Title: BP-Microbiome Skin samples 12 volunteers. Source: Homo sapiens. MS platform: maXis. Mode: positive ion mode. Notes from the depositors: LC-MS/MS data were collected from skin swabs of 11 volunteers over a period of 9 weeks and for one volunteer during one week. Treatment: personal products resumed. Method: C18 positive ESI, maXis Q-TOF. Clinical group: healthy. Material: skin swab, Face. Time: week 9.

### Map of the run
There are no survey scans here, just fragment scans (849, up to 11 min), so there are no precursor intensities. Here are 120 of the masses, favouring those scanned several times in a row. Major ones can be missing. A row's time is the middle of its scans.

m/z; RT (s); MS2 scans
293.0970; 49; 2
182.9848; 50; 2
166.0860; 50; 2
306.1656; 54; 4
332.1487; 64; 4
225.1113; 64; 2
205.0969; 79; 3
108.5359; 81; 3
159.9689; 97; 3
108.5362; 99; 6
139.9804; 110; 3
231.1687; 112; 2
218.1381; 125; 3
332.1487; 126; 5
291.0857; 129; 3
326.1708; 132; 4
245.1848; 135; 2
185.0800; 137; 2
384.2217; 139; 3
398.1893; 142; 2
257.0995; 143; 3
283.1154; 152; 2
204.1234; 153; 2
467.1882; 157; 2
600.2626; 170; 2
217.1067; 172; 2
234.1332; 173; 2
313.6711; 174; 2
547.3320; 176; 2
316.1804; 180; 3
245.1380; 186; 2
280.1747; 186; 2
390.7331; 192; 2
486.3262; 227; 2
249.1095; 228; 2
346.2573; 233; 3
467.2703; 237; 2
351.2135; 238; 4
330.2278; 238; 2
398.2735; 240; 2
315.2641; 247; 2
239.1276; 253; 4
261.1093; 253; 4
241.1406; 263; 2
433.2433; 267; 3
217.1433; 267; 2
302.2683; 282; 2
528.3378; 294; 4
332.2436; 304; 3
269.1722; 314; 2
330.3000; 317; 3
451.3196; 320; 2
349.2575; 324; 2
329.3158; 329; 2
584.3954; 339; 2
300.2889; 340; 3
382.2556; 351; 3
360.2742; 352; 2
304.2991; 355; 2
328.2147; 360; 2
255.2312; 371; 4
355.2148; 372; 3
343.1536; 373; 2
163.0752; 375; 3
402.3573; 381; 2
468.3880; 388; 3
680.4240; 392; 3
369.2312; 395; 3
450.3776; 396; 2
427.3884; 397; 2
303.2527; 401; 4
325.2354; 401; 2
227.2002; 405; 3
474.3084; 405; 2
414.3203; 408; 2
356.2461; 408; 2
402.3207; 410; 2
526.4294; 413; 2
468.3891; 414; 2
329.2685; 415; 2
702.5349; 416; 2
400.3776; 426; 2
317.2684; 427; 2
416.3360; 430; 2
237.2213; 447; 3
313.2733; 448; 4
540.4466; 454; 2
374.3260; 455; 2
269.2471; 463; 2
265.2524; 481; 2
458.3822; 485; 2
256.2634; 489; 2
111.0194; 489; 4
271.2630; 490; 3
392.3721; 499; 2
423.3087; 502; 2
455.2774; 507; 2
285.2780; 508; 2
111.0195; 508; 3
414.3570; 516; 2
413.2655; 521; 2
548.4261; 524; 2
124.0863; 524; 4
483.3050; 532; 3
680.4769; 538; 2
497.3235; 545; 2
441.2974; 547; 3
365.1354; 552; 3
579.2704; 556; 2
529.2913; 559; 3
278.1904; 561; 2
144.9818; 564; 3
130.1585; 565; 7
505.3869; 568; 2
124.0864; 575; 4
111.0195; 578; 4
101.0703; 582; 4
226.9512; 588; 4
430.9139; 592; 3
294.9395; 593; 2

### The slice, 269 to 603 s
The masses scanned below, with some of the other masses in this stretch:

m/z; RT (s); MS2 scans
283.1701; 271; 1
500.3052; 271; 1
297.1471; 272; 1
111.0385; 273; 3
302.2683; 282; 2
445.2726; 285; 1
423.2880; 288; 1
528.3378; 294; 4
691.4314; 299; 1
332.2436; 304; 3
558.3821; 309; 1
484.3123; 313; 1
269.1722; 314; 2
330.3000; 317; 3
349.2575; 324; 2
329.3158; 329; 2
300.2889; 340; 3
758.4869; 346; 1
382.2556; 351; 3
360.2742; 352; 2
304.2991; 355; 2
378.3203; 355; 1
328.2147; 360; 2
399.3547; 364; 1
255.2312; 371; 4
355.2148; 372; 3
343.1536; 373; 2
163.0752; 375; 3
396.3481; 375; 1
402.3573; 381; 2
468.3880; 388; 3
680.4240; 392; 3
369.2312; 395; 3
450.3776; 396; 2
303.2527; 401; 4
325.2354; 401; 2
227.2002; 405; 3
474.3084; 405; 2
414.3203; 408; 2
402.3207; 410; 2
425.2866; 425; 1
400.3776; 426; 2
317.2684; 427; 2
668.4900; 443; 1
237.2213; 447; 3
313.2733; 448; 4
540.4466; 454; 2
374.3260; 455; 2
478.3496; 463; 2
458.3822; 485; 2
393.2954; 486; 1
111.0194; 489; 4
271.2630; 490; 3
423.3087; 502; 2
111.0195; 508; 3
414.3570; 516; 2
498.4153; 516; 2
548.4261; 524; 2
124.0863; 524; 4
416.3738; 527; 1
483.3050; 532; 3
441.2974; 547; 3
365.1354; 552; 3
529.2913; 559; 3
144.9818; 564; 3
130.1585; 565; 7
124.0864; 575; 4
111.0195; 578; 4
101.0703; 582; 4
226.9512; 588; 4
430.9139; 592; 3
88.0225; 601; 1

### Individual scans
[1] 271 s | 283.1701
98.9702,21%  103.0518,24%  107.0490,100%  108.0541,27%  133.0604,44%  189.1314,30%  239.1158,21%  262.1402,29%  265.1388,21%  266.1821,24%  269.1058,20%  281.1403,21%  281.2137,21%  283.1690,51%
Best ion formula, uncertain: C19H23O2+. Much of the strong signal is not assigned to this ion.

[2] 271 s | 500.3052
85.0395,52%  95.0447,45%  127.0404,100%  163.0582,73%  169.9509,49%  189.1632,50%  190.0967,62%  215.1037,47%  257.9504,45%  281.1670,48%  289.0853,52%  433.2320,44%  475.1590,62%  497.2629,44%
Best ion formula, uncertain: C26H46NO6S+. This scan alone may not settle the call. Much of the strong signal is not assigned to this ion.

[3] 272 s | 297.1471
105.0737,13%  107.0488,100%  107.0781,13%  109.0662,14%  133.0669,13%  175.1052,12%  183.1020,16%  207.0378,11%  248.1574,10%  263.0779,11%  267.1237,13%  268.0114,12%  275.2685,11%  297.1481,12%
Ion C19H21O3+, likely [M+H]+ of C19H20O3; structure open.

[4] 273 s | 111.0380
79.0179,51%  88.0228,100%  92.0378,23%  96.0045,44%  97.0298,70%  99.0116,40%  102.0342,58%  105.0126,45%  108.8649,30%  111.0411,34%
Formula: undetermined. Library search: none.

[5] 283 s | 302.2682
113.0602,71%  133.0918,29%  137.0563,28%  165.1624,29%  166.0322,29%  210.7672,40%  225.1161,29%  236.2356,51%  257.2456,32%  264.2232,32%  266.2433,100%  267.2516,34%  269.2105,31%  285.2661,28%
The ion is C17H36NO3+. This scan alone may not settle the call.

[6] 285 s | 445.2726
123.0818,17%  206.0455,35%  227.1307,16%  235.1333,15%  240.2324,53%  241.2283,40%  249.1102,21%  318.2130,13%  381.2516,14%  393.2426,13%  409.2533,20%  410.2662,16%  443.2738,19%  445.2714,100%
Best ion formula, uncertain: C20H42N2NaO5S+. Another ion of the same compound would help confirm this. (p = 0.54).
Peak formulas, by exact mass:
- 123.0818 = C8H11O+
- 235.1333 = C14H19O3+
- 240.2324 = C15H30NO+
- 241.2283 = C14H29N2O+
- 381.2516 = C19H38N2NaO2S+ (CH2O2 + H2O lost)
- 393.2426 = C18H37N2O5S+ (C2H5Na lost)
- 445.2714 = C20H42N2NaO5S+ (precursor)

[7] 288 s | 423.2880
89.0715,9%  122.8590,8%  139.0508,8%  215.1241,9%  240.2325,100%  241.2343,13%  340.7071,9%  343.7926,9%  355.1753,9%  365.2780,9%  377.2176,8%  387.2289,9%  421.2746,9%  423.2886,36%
Likely CCCCCCCCCCCC(=O)NCCC[N+](C)(C)CC(O)CS(=O)(=O)[O-] or a close isomer (C20H42N2O5S, [M+H]+). (p = 0.72).
Peak formulas, by exact mass:
- 89.0715 = C3H9N2O+
- 139.0508 = C6H7N2O2+
- 240.2325 = C15H30NO+
- 423.2886 = C20H43N2O5S+ (precursor)

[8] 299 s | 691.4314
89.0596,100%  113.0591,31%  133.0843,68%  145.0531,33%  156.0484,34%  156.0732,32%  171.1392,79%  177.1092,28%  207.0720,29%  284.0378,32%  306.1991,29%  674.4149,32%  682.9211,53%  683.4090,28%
Low-mass fragments fit 171.1392 C10H19O2+, 89.0596 C4H9O2+. Often a marker: 89.0596 (polyethylene glycol unit); isomers are possible. Formula: undetermined. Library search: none.

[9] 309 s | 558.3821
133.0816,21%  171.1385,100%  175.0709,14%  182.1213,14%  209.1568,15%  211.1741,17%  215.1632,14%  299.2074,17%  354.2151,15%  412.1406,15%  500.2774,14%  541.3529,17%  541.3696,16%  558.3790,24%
Losses from the precursor: NH3 to 541.3529. Formula: undetermined. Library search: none.

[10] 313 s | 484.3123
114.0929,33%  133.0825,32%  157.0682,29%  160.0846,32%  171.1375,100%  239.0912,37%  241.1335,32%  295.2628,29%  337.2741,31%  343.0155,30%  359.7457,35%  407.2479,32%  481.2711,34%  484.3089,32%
Formula: undetermined. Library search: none.

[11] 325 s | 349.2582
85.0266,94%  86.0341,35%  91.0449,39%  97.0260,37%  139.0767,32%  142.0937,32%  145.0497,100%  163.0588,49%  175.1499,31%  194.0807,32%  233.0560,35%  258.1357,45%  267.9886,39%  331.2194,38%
Best ion formula, uncertain: C18H37O6+. Much of the strong signal is not assigned to this ion.

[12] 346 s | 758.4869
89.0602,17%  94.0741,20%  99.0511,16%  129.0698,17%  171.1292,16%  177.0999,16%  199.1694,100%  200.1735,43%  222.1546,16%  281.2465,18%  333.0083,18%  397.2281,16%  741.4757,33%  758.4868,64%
Low-mass fragments fit 129.0698 C10H9+, 89.0602 C4H9O2+. Often a marker: 89.0602 (polyethylene glycol unit); isomers are possible. Formula: undetermined. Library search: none.

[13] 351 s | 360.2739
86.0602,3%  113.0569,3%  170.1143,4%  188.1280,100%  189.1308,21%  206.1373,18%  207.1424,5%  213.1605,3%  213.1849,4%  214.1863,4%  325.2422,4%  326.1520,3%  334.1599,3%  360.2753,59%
Best ion formula, uncertain: C19H38NO5+. This scan alone may not settle the call. (p = 0.85).
Peak formulas, by exact mass:
- 188.1280 = C9H18NO3+
- 206.1373 = C9H20NO4+
- 213.1849 = C13H25O2+
- 360.2753 = C19H38NO5+ (precursor)

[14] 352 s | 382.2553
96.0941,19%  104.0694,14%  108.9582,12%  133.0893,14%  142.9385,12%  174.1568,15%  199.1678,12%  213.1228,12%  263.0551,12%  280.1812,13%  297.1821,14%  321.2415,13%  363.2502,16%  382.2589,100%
Best ion formula, uncertain: C19H37NNaO5+. Another ion of the same compound would help confirm this.

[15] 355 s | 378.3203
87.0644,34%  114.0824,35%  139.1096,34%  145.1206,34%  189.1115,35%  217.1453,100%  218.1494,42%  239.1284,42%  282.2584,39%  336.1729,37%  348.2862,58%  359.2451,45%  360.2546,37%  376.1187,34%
Best ion formula, uncertain: C20H44NO5+. This scan alone may not settle the call. Much of the strong signal is not assigned to this ion.

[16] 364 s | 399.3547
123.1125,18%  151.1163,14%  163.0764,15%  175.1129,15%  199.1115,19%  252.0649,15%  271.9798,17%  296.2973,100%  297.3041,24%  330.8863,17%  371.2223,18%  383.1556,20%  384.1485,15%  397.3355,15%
The ion is C23H47N2O3+. This scan alone may not settle the call.

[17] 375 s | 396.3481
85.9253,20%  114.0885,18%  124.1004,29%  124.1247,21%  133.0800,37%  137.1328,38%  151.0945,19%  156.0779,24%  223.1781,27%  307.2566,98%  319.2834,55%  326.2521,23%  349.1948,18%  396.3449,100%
Best ion formula, uncertain: C24H46NO3+. Much of the strong signal is not assigned to this ion.

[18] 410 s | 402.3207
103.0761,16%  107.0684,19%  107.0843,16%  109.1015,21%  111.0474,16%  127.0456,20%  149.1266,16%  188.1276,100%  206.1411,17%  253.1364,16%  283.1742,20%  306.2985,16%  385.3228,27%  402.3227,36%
Best ion formula, uncertain: C20H45NNaO5+. Another ion of the same compound would help confirm this.

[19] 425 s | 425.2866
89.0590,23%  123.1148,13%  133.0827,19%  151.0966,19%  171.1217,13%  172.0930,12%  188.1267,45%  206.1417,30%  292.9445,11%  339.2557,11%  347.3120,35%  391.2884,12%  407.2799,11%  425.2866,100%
Best ion formula, uncertain: C22H42NaO6+. Another ion of the same compound would help confirm this.

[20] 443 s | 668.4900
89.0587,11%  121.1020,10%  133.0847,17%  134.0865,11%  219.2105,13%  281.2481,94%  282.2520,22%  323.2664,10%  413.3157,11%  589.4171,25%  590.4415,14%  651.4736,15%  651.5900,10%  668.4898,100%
Losses from the precursor: C6H6 to 590.4415. Low-mass fragments fit 121.1020 C9H13+, 89.0587 C4H9O2+. Formula: undetermined. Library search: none.

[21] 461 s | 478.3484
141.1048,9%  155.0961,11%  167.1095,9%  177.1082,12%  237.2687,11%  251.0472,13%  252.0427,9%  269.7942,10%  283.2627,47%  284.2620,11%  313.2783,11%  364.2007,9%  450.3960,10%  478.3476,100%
Formula: undetermined. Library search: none.

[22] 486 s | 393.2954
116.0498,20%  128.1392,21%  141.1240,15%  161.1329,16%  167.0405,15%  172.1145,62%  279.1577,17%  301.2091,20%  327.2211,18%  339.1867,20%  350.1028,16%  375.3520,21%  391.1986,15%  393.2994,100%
Low-mass fragments fit 161.1329 C12H17+, 116.0498 C8H6N+. Formula: undetermined. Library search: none.

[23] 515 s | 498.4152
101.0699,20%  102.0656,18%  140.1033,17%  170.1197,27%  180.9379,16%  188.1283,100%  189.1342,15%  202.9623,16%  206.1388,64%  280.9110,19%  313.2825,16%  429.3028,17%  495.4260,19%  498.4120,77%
Best ion formula, uncertain: C29H56NO5+. Much of the strong signal is not assigned to this ion.

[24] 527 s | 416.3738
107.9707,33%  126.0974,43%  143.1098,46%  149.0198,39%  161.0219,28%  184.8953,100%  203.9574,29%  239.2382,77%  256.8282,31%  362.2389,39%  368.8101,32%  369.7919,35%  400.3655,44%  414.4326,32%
Best ion formula, uncertain: C24H50NO4+. Another ion of the same compound would help confirm this. Much of the strong signal is not assigned to this ion.

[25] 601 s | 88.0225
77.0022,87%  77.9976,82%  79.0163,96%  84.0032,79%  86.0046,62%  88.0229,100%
The ion is C3H6NS+.

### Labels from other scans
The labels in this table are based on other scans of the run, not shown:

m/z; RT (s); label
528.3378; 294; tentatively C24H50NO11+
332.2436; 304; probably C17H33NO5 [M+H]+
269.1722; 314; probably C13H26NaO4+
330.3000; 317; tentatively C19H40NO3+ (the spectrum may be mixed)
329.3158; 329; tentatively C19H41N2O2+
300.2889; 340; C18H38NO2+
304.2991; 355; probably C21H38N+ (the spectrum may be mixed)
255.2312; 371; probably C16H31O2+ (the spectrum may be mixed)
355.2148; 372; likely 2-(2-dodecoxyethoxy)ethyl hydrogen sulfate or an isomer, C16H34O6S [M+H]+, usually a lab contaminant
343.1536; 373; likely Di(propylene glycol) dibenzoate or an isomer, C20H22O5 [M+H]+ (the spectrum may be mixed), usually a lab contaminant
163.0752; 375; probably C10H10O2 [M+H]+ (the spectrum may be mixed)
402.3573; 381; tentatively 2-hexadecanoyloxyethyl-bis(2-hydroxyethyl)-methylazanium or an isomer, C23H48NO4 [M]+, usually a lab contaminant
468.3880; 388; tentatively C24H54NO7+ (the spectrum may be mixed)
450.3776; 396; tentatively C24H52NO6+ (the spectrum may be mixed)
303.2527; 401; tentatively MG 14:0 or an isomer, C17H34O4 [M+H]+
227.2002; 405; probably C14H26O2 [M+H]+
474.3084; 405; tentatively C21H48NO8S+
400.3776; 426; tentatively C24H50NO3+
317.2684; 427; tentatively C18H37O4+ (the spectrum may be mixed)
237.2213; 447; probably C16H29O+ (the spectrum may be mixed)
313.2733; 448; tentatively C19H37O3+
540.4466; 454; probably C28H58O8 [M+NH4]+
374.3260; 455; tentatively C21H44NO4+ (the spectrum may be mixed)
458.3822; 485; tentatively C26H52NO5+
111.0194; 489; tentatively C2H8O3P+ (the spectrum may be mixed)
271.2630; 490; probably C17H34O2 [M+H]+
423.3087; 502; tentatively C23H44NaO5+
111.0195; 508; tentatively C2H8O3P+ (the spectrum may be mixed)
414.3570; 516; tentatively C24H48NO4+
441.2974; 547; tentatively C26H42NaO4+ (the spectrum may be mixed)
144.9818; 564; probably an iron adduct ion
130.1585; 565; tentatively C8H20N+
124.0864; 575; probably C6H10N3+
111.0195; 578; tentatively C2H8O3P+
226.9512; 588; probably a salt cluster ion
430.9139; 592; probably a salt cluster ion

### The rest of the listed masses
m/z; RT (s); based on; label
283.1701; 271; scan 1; tentatively C19H23O2+ (the spectrum may be mixed)
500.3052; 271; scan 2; tentatively C26H46NO6S+ (the spectrum may be mixed)
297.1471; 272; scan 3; probably C19H20O3 [M+H]+
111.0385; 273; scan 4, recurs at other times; not assigned (perhaps background, or a peak's tail)
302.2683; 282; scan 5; probably C17H36NO3+
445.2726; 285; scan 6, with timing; probably [M+Na]+ of the molecule that gives 423.2880 (C20H42N2O5S), usually a lab contaminant
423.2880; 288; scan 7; likely CCCCCCCCCCCC(=O)NCCC[N+](C)(C)CC(O)CS(=O)(=O)[O-] or an isomer, C20H42N2O5S [M+H]+, usually a lab contaminant
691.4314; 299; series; probably a PEG-type polymer or detergent, one of a series 44.026 Da apart in neutral mass
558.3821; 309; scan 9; not assigned
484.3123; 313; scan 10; not assigned
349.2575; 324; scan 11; tentatively C18H37O6+ (the spectrum may be mixed)
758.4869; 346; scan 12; not assigned
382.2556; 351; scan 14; tentatively C19H37NNaO5+
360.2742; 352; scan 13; tentatively C19H38NO5+
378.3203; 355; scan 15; tentatively C20H44NO5+ (the spectrum may be mixed)
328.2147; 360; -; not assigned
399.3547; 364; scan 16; probably C23H47N2O3+
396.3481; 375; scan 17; tentatively C24H46NO3+ (the spectrum may be mixed)
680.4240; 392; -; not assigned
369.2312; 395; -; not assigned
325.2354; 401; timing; probably [M+Na]+ of the molecule that gives 303.2527 (tentatively MG 14:0 or an isomer)
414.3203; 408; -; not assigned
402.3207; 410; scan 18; tentatively C20H45NNaO5+
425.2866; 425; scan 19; tentatively C22H42NaO6+
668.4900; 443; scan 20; not assigned
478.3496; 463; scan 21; not assigned
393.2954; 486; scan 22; not assigned
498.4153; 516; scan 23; tentatively C29H56NO5+ (the spectrum may be mixed)
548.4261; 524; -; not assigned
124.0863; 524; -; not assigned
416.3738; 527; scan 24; tentatively C24H50NO4+ (the spectrum may be mixed)
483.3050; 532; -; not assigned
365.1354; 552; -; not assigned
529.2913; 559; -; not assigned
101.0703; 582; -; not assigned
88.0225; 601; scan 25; probably C3H6NS+

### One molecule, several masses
- At 288 s, 2 masses probably come from one molecule, likely CCCCCCCCCCCC(=O)NCCC[N+](C)(C)CC(O)CS(=O)(=O)[O-] or an isomer (C20H42N2O5S), usually a lab contaminant: 423.2880 [M+H]+ and 445.2726 [M+Na]+.
- At 401 s, 2 masses probably come from one molecule, tentatively MG 14:0 or an isomer (C17H34O4): 303.2527 [M+H]+ and 325.2354 [M+Na]+.